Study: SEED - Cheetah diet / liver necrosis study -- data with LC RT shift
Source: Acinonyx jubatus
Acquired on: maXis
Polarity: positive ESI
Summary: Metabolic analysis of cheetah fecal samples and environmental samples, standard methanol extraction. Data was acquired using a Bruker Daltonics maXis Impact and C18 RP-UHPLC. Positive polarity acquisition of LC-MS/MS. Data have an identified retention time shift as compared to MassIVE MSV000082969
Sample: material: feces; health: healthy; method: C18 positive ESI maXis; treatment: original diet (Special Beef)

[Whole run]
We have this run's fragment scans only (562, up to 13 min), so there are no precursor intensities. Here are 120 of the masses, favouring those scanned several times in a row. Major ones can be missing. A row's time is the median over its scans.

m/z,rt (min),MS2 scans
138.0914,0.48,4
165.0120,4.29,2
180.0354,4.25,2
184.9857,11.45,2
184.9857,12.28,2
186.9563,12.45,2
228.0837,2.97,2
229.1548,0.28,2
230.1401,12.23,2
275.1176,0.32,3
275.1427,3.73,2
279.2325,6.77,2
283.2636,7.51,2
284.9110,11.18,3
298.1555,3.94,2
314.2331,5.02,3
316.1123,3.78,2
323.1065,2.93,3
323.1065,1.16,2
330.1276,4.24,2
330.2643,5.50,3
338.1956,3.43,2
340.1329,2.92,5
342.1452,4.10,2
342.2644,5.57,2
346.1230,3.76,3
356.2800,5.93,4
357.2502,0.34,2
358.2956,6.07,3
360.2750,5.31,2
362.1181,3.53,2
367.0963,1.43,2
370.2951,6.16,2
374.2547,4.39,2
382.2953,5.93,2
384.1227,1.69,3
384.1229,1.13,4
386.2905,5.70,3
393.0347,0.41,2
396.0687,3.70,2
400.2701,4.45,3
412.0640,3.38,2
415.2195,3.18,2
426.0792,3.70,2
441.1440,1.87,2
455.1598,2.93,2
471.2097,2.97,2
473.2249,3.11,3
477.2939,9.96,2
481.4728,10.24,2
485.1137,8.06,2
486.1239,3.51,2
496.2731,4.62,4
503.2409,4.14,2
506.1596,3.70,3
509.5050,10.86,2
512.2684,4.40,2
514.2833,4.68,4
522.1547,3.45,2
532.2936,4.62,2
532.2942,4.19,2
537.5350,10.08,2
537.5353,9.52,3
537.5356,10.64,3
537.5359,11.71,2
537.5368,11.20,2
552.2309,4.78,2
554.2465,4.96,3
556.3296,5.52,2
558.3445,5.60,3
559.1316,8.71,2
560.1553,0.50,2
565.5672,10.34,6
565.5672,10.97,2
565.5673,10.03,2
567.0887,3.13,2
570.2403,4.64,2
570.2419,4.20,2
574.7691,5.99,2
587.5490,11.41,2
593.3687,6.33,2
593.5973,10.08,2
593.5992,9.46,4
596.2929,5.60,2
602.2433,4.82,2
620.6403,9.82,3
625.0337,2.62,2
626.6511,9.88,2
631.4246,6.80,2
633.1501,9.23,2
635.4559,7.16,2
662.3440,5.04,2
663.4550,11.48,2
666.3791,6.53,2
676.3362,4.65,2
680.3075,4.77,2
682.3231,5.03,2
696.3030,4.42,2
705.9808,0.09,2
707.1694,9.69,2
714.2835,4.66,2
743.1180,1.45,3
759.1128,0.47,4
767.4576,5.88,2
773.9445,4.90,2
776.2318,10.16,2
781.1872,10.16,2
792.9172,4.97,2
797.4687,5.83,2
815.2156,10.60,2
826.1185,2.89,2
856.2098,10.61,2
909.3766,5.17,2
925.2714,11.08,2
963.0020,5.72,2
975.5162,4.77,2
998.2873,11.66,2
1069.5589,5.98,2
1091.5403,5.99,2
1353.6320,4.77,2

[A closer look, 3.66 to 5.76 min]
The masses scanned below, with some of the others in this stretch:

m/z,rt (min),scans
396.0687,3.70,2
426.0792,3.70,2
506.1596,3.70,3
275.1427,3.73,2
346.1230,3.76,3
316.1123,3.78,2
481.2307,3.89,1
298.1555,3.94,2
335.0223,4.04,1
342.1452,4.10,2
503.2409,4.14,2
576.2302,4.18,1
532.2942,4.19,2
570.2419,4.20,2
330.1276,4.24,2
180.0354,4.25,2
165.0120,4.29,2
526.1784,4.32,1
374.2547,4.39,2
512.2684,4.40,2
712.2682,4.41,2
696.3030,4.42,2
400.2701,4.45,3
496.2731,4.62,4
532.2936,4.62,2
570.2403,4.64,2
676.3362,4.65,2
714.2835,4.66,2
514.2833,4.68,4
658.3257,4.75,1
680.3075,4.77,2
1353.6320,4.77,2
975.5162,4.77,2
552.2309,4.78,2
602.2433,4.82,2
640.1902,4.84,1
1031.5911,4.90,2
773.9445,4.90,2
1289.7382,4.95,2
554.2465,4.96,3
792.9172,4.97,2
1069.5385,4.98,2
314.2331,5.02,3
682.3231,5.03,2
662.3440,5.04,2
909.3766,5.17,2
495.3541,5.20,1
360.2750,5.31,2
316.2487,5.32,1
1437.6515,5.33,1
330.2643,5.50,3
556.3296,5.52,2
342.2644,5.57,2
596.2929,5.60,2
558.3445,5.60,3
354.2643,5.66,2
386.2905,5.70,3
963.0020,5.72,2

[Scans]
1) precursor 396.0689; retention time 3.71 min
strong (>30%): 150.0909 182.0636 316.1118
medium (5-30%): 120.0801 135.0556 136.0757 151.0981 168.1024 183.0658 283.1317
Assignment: Ion C16H18N3O5S2+, likely [M+H]+ of C16H17N3O5S2; structure open.
Possible structures for C16H17N3O5S2 [M+H]+ (probability): 22% COc1c(C)cnc(CSc2nc3ccc(OS(=O)(=O)O)cc3[nH]2)c1C (in silico); 78% other
Peaks: 120.0801: C8H10N+; 135.0556: C7H7N2O+; 136.0757: C8H10NO+; 150.0909: C9H12NO+; 168.1024: C9H14NO2+; 182.0636: C9H12NOS+; 283.1317: C16H17N3O2+•; 316.1118: C16H18N3O2S+ loss of SO3

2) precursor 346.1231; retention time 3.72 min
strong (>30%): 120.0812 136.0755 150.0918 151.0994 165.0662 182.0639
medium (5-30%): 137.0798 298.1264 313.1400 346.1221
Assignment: Ion C17H20N3O3S+, likely [M+H]+ of C17H19N3O3S; structure open. Class: Benzimidazoles.
Possible structures for C17H19N3O3S [M+H]+ (probability): 8% COc1cc2[nH]c(SCc3ncc(C)c(OC)c3C)nc2cc1O (in silico); 6% COc1ccc2c(c1)N=C(SCc1ncc(C)c(OC)c1C)[NH+]2[O-]; 3% COc1ccc2nc(SCc3ncc(C)c(OC)c3C)[nH]c2c1O (in silico); 83% other
Peaks: 120.0812: C8H10N+; 136.0755: C8H10NO+; 150.0918: C9H12NO+; 151.0994: C9H13NO+•; 165.0662: C8H9N2O2+; 182.0639: C9H12NOS+; 346.1221: precursor

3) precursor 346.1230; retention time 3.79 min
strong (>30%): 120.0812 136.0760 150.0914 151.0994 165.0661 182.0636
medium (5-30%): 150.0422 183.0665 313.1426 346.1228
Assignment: Level 3: related to the [M+H]+ ion of Ufiprazole, COc1ccc2[nH]c(SCc3ncc(C)c(OC)c3C)nc2c1, with +O (+15.9949 Da). Likely C17H19N3O3S, observed as [M+H]+. The scaffold is a hypothesis.
Peaks: 120.0812: C8H10N+; 136.0760: C8H10NO+; 150.0422: C7H6N2O2+•; 150.0914: C9H12NO+; 165.0661: C8H9N2O2+; 182.0636: C9H12NOS+; 313.1426: C17H19N3O3+•; 346.1228: precursor

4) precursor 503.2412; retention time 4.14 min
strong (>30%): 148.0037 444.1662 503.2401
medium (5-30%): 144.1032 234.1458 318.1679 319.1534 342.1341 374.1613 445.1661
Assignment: Ion C21H40N2NaO8S+, likely [M+Na]+ of C21H40N2O8S; structure open. Class: Fatty Acyls.
Possible structures for C21H40N2O8S [M+Na]+ (probability): 22% C[N+](C)(C)CC(CC(=O)[O-])OC(=O)CCCCCCCCCCC(=O)NCCS(=O)(=O)O (in silico); 78% other
Peaks: 234.1458: C12H21NNaO2+; 319.1534: C18H23O5+; 342.1341: C14H25NNaO5S+; 374.1613: C15H29NNaO6S+; 444.1662: C18H31NNaO8S+ loss of C3H9N; 503.2401: precursor

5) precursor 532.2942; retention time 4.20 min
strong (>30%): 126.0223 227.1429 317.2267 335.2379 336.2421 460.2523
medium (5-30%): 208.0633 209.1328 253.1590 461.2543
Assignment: Ion C26H46NO8S+, likely [M+H]+ of C26H45NO8S; structure open. Class: Steroids and steroid derivatives.
Possible structures for C26H45NO8S [M+H]+ (probability): 4% CC(CCC(=O)NCCS(=O)(=O)O)C1CCC2(O)C3C(O)CC4CC(O)CC(O)C4(C)C3CCC12C; 3% CC(CCC(=O)NCCS(=O)(=O)O)C1CCC2C3C(O)C(O)C4CC(O)CCC4(C)C3CC(O)C12C (in silico); 3% CC(CCC(=O)NCCS(=O)(=O)O)C1CCC2C3C(O)CC4CC(O)CC(O)C4(C)C3CC(O)C12C (in silico); 90% other
Peaks: 126.0223: C2H8NO3S+; 208.0633: C7H14NO4S+; 209.1328: C16H17+; 227.1429: C16H19O+; 253.1590: C18H21O+; 317.2267: C24H29+; 335.2379: C24H31O+; 460.2523: C26H38NO4S+

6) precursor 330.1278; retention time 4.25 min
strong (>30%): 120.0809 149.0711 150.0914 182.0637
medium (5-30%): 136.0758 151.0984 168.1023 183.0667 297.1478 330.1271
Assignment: C17H19N3O2S, seen as [M+H]+. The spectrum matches Ufiprazole, COc1ccc2[nH]c(SCc3ncc(C)c(OC)c3C)nc2c1 (MSI level 2). Isomers are not excluded. Belongs to Benzimidazoles.
Peaks: 120.0809: C8H10N+; 136.0758: C8H10NO+; 149.0711: C8H9N2O+; 150.0914: C9H12NO+; 151.0984: C9H13NO+•; 168.1023: C9H14NO2+; 182.0637: C9H12NOS+; 297.1478: C17H19N3O2+•; 330.1271: precursor

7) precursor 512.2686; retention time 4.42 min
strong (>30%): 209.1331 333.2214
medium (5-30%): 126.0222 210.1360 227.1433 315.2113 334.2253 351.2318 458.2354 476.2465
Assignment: Ion C26H42NO7S+, likely [M+H]+ of C26H41NO7S; structure open. Class: Steroids and steroid derivatives.
Possible structures for C26H41NO7S [M+H]+ (probability): 11% CC(CCC(=O)NCCS(=O)(=O)O)C1CCC2C3C(O)CC4=CC(=O)CCC4(C)C3CC(O)C12C (in silico); 89% other
Peaks: 126.0222: C2H8NO3S+; 209.1331: C16H17+; 227.1433: C16H19O+; 315.2113: C24H27+; 333.2214: C24H29O+; 351.2318: C24H31O2+; 458.2354: C26H36NO4S+ loss of 3 H2O; 476.2465: C26H38NO5S+ loss of 2 H2O

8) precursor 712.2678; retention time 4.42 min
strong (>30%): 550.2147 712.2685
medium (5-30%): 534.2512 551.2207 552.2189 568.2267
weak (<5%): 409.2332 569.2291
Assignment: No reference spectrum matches. No confident formula. Neutral losses: C6H10O5 to 550.2147.

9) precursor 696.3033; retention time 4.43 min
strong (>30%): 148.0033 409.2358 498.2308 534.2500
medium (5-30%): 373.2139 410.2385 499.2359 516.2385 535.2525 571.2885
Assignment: Tentative composition C32H51NNaO12S+.
Possible structures for C32H51NO12S [M+Na]+ (probability): 12% CC(CCC(=O)NCCS(=O)(=O)O)C1CCC2C3C(O)CC4=CC(=O)CCC4(C)C3CC(OC3OC(CO)C(O)C(O)C3O)C12C (in silico); 3% CC(CCC(=O)NCCS(=O)(=O)O)C1CCC2C3C(OC4OC(CO)C(O)C(O)C4O)CC4=CC(=O)CCC4(C)C3CC(O)C12C (in silico); 85% other
Peaks: 409.2358: C24H34NaO4+; 516.2385: C26H39NNaO6S+; 534.2500: C26H41NNaO7S+

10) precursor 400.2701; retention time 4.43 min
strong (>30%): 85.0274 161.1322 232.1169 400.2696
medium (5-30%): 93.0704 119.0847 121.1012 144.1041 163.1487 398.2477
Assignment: A weak lead: CAR 14:2;O2, C21H37NO6, [M+H]+.
Peaks: 85.0274: C4H5O2+; 93.0704: C7H9+; 119.0847: C9H11+; 121.1012: C9H13+; 161.1322: C12H17+; 163.1487: C12H19+; 232.1169: C10H18NO5+; 400.2696: precursor

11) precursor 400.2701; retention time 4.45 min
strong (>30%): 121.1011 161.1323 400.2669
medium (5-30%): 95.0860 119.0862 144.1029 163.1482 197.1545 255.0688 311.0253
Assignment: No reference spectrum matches. No confident formula. By mass alone: 163.1482 C12H19+, 161.1323 C12H17+, 121.1011 C9H13+, 119.0862 C9H11+, 95.0860 C7H11+.

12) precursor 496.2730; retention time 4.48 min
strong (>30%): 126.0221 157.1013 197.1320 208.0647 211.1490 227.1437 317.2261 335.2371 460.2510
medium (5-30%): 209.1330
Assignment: Tentatively 7-oxo-taurodeoxycholate, CC(CCC(=O)NCCS(=O)(=O)O)C1CCC2C3C(=O)CC4CC(O)CCC4(C)C3CC(O)C12C or a related isomer (C26H43NO7S, [M+H-H2O]+). Class: Steroids and steroid derivatives.
Possible structures (probability): 28% 7-oxo-taurodeoxycholate, CC(CCC(=O)NCCS(=O)(=O)O)C1CCC2C3C(=O)CC4CC(O)CCC4(C)C3CC(O)C12C as [M+H-H2O]+; 9% CC(CCC(=O)NCCS(=O)(=O)O)C1CCC2C3=CCC4CC(O)CCC4(C)C3CC(=O)C21C as [M+H]+ (in silico); 63% other
Peaks: 126.0221: C2H8NO3S+; 157.1013: C12H13+; 197.1320: C15H17+; 208.0647: C7H14NO4S+; 209.1330: C16H17+; 211.1490: C16H19+; 227.1437: C16H19O+; 317.2261: C24H29+; 335.2371: C24H31O+; 460.2510: C26H38NO4S+ loss of 2 H2O

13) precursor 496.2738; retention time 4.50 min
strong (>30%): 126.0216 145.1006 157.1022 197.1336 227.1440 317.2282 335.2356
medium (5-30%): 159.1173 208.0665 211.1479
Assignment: The ion is C26H42NO6S+. Class: Steroids and steroid derivatives.
Peaks: 126.0216: C2H8NO3S+; 145.1006: C11H13+; 159.1173: C12H15+; 211.1479: C16H19+; 227.1440: C16H19O+; 335.2356: C24H31O+

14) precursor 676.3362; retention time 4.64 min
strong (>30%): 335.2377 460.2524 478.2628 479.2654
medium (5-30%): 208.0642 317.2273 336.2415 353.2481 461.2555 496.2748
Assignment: Ion C32H54NO12S+, likely [M+H]+ of C32H53NO12S; structure open. Class: Steroids and steroid derivatives.
Peaks: 208.0642: C7H14NO4S+; 317.2273: C24H29+; 335.2377: C24H31O+; 353.2481: C24H33O2+; 460.2524: C22H38NO9+

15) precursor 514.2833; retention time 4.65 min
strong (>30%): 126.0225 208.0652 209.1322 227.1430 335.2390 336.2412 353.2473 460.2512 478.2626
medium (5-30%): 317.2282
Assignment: Elutes with scan 12, and the two masses fit one molecule, C26H43NO7S, as [M+H-H2O]+ there and [M+H]+ here. [M+H]+ of C26H43NO7S; best candidate, uncertain: 7-oxo-taurodeoxycholate, CC(CCC(=O)NCCS(=O)(=O)O)C1CCC2C3C(=O)CC4CC(O)CCC4(C)C3CC(O)C12C. Class: Steroids and steroid derivatives.
Possible structures for C26H43NO7S [M+H]+ (probability): 50% 7-oxo-taurodeoxycholate, CC(CCC(=O)NCCS(=O)(=O)O)C1CCC2C3C(=O)CC4CC(O)CCC4(C)C3CC(O)C12C; 50% other
Peaks: 126.0225: C2H8NO3S+; 209.1322: C16H17+; 227.1430: C16H19O+; 317.2282: C21H33S+; 335.2390: C21H35OS+; 353.2473: C24H33O2+; 460.2512: C26H38NO4S+ loss of 3 H2O; 478.2626: C26H40NO5S+ loss of 2 H2O

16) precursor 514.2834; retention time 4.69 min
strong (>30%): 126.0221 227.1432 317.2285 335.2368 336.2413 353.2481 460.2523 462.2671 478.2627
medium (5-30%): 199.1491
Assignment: This mass peaks at the same time as that of scan 12, and the two masses fit one molecule, C26H43NO7S, as [M+H-H2O]+ there and [M+H]+ here. [M+H]+ of C26H43NO7S; best candidate, uncertain: 7-oxo-taurodeoxycholate, CC(CCC(=O)NCCS(=O)(=O)O)C1CCC2C3C(=O)CC4CC(O)CCC4(C)C3CC(O)C12C. Class: Steroids and steroid derivatives.
Possible structures for C26H43NO7S [M+H]+ (probability): 69% 7-oxo-taurodeoxycholate, CC(CCC(=O)NCCS(=O)(=O)O)C1CCC2C3C(=O)CC4CC(O)CCC4(C)C3CC(O)C12C; 31% other
Peaks: 126.0221: C2H8NO3S+; 199.1491: C15H19+; 227.1432: C16H19O+; 317.2285: C21H33S+; 335.2368: C24H31O+; 353.2481: C24H33O2+; 460.2523: C26H38NO4S+ loss of 3 H2O; 478.2627: C26H40NO5S+ loss of 2 H2O

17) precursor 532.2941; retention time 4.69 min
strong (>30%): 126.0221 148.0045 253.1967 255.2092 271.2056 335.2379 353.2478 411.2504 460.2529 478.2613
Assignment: Ion C26H46NO8S+, likely [M+H]+ of C26H45NO8S; structure open. Class: Steroids and steroid derivatives.
Peaks: 126.0221: C2H8NO3S+; 271.2056: C19H27O+; 335.2379: C24H31O+; 353.2478: C24H33O2+; 460.2529: C26H38NO4S+; 478.2613: C26H40NO5S+ loss of 3 H2O

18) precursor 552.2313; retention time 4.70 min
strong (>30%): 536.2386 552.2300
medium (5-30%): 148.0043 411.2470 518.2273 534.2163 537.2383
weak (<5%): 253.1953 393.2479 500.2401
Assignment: Tentative composition C27H35N3NaO8+.

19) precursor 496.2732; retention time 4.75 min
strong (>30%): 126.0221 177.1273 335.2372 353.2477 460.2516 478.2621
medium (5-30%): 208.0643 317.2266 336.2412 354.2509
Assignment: Comes out with scan 17, and the two masses fit one molecule, C26H45NO8S, as [M+H]+ there and [M+H-2H2O]+ here. The ion is then C26H42NO6S+.
Possible structures for C26H41NO6S [M+H]+ (probability): 17% CC(CCC(=O)NCCS(=O)(=O)O)C1CCC2C3C(O)CC4=CC(=O)CCC4(C)C3CCC12C; 4% CC(CCC(=O)NCCS(=O)(=O)O)C1CCC2C3CCC4CC(=O)CCC4(C)C3=CC(O)C12C (in silico); 79% other
Peaks: 126.0221: C2H8NO3S+; 177.1273: C12H17O+; 208.0643: C7H14NO4S+; 317.2266: C24H29+; 335.2372: C24H31O+; 353.2477: C24H33O2+; 460.2516: C26H38NO4S+ loss of 2 H2O; 478.2621: C26H40NO5S+ loss of H2O

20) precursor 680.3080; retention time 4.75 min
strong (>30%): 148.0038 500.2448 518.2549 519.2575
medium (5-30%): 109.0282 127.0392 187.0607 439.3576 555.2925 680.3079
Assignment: Tentative composition C32H51NNaO11S+.
Peaks: 109.0282: C6H5O2+; 127.0392: C6H7O3+; 187.0607: C8H11O5+; 439.3576: C30H47O2+; 500.2448: C26H39NNaO5S+; 518.2549: C26H41NNaO6S+; 555.2925: C30H44NaO8+; 680.3079: precursor

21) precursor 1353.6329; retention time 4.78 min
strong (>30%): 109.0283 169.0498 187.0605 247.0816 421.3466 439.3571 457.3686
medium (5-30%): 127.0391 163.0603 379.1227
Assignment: Tentative composition C63H101O31+. Class: Organooxygen compounds.
Peaks: 109.0283: C6H5O2+; 127.0391: C6H7O3+; 163.0603: C6H11O5+; 169.0498: C8H9O4+; 187.0605: C8H11O5+; 247.0816: C10H15O7+; 379.1227: C15H23O11+; 421.3466: C30H45O+; 439.3571: C30H47O2+; 457.3686: C30H49O3+

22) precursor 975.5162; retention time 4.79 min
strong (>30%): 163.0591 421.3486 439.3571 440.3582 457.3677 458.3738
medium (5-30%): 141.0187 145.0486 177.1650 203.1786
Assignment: Ion C48H79O20+, likely [M+H]+ of C48H78O20; structure open.
Peaks: 141.0187: C6H5O4+; 145.0486: C6H9O4+; 203.1786: C15H23+; 439.3571: C30H47O2+; 457.3677: C30H49O3+

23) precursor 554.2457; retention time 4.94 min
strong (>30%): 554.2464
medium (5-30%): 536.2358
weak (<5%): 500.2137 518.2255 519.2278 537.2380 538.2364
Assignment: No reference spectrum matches. Ranked ion formulas (unconfirmed): C23H40NO14+ 0.86. Top candidate: [M+H]+ of C23H39NO14. Assuming C23H40NO14+: fragments: 536.2358 C23H38NO13+, 518.2255 C23H36NO12+, 500.2137 C23H34NO11+. Neutral losses: H2O to 536.2358, 2 H2O to 518.2255, 3 H2O to 500.2137.

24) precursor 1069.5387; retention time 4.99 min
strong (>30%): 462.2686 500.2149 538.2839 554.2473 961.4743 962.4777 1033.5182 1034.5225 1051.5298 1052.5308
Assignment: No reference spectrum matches. No confident formula. Neutral losses: H2O to 1051.5298, 2 H2O to 1033.5182.

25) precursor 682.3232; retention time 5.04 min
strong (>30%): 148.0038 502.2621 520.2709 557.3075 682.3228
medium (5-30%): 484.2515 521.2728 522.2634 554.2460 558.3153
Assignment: Ion C32H53NNaO11S+, likely [M+Na]+ of C32H53NO11S; structure open. Class: Steroids and steroid derivatives.
Possible structures for C32H53NO11S [M+Na]+ (probability): 14% CC(CCC(=O)NCCS(=O)(=O)O)C1CCC2C3C(=O)CC4CC(OC5OC(CO)C(O)C(O)C5O)CCC4(C)C3CCC12C (in silico); 4% CC(CCC(=O)NCCS(=O)(=O)O)C1CCC2C3C(OC4OC(CO)C(O)C(O)C4O)CC4CC(=O)CCC4(C)C3CCC12C (in silico); 82% other
Peaks: 520.2709: C26H43NNaO6S+; 557.3075: C30H46NaO8+; 558.3153: C30H47NaO8+•; 682.3228: precursor

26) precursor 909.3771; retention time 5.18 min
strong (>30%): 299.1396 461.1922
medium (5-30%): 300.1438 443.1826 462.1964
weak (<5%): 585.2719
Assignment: Tentatively C=CC1=C(C)C(=Cc2[nH]c(Cc3[nH]c(C=C4NC(=O)C(C)=C4C=C)c(C)c3CCC(=O)OC3OC(CO)C(O)C(O)C3O)c(CCC(=O)OC3OC(CO)C(O)C(O)C3O)c2C)NC1=O or a related isomer (C45H56N4O16, [M+H]+). Class: Tetrapyrroles and derivatives.
Peaks: 299.1396: C17H19N2O3+; 443.1826: C23H27N2O7+; 585.2719: C33H37N4O6+

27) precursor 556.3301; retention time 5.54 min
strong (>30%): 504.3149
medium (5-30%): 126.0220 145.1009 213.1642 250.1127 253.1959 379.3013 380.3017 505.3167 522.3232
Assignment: The ion is C29H50NO7S+.

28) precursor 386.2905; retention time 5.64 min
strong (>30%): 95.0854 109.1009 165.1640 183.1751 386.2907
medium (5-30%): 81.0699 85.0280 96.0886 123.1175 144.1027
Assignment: Ion C21H40NO5+, likely [M+H]+ of C21H39NO5; structure open.
Peaks: 81.0699: C6H9+; 85.0280: C4H5O2+; 95.0854: C7H11+; 109.1009: C8H13+; 123.1175: C9H15+; 144.1027: C7H14NO2+; 165.1640: C12H21+; 183.1751: C12H23O+; 386.2907: precursor

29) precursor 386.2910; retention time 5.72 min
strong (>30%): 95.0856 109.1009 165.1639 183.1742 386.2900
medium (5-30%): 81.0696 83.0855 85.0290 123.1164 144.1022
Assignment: Ion C21H40NO5+, likely [M+H]+ of C21H39NO5; structure open.
Peaks: 81.0696: C6H9+; 83.0855: C6H11+; 85.0290: C4H5O2+; 95.0856: C7H11+; 109.1009: C8H13+; 123.1164: C9H15+; 144.1022: C7H14NO2+; 165.1639: C12H21+; 183.1742: C12H23O+; 386.2900: precursor

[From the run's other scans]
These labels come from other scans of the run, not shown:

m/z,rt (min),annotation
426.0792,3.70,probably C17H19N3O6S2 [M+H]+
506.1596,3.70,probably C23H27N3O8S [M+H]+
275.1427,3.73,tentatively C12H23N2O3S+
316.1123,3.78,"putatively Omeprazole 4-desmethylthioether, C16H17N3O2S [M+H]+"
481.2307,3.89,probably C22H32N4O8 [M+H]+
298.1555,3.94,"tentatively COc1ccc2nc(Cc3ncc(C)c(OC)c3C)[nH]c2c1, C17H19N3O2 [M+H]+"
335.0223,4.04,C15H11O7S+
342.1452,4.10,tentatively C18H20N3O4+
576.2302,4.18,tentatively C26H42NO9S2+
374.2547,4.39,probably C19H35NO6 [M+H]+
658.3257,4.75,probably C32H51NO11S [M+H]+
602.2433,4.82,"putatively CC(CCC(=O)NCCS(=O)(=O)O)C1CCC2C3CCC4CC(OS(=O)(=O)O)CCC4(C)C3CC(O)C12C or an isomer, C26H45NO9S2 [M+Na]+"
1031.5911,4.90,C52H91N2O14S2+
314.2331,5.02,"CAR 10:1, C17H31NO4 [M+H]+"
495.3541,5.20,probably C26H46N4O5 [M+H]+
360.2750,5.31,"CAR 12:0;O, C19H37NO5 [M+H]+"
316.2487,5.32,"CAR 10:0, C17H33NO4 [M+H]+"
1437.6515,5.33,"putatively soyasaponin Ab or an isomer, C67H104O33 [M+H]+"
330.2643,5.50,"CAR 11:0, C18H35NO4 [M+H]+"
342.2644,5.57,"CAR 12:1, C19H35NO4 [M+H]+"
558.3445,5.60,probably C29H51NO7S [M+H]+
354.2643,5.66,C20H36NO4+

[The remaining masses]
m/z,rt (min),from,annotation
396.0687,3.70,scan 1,probably C16H17N3O5S2 [M+H]+
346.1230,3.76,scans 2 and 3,probably C17H19N3O3S [M+H]+
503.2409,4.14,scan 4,probably C21H40N2O8S [M+Na]+
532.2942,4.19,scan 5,probably C26H45NO8S [M+H]+
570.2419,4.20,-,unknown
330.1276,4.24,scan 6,"putatively Ufiprazole, C17H19N3O2S [M+H]+"
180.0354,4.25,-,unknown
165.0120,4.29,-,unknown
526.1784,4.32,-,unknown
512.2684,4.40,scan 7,probably C26H41NO7S [M+H]+
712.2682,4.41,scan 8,unknown
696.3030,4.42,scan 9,tentatively C32H51NNaO12S+
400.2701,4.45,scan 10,"tentatively CAR 14:2;O2, C21H37NO6 [M+H]+"
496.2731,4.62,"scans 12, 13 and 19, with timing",probably [M+H-H2O]+ of the molecule that gives 514.2833 (tentatively 7-oxo-taurodeoxycholate)
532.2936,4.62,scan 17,probably C26H45NO8S [M+H]+
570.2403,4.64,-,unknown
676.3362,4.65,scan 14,probably C32H53NO12S [M+H]+
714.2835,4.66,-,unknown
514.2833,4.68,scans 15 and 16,"tentatively 7-oxo-taurodeoxycholate, C26H43NO7S [M+H]+"
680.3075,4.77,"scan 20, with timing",probably [M+Na]+ of the molecule that gives 658.3257 (C32H51NO11S)
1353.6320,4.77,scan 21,tentatively C63H101O31+
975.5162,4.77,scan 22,probably C48H78O20 [M+H]+
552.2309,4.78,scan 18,tentatively C27H35N3NaO8+
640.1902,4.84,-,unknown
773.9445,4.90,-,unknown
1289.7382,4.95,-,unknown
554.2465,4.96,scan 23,unknown
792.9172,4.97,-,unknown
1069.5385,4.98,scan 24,unknown
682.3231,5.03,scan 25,probably C32H53NO11S [M+Na]+
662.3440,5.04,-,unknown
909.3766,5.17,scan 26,"tentatively C=CC1=C(C)C(=Cc2[nH]c(Cc3[nH]c(C=C4NC(=O)C(C)=C4C=C)c(C)c3CCC(=O)OC3OC(CO)C(O)C(O)C3O)c(CCC(=O)OC3OC(CO)C(O)C(O)C3O)c2C)NC1=O or an isomer, C45H56N4O16 [M+H]+"
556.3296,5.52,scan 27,probably C29H50NO7S+
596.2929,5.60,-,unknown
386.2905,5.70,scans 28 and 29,probably C21H39NO5 [M+H]+
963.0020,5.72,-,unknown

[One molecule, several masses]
- At 4.68 min, 2 masses probably come from one molecule, tentatively 7-oxo-taurodeoxycholate (C26H43NO7S): 514.2833 [M+H]+ and 496.2731 [M+H-H2O]+.
- At 4.75 min, 2 masses probably come from one molecule, C32H51NO11S: 658.3257 [M+H]+ and 680.3075 [M+Na]+.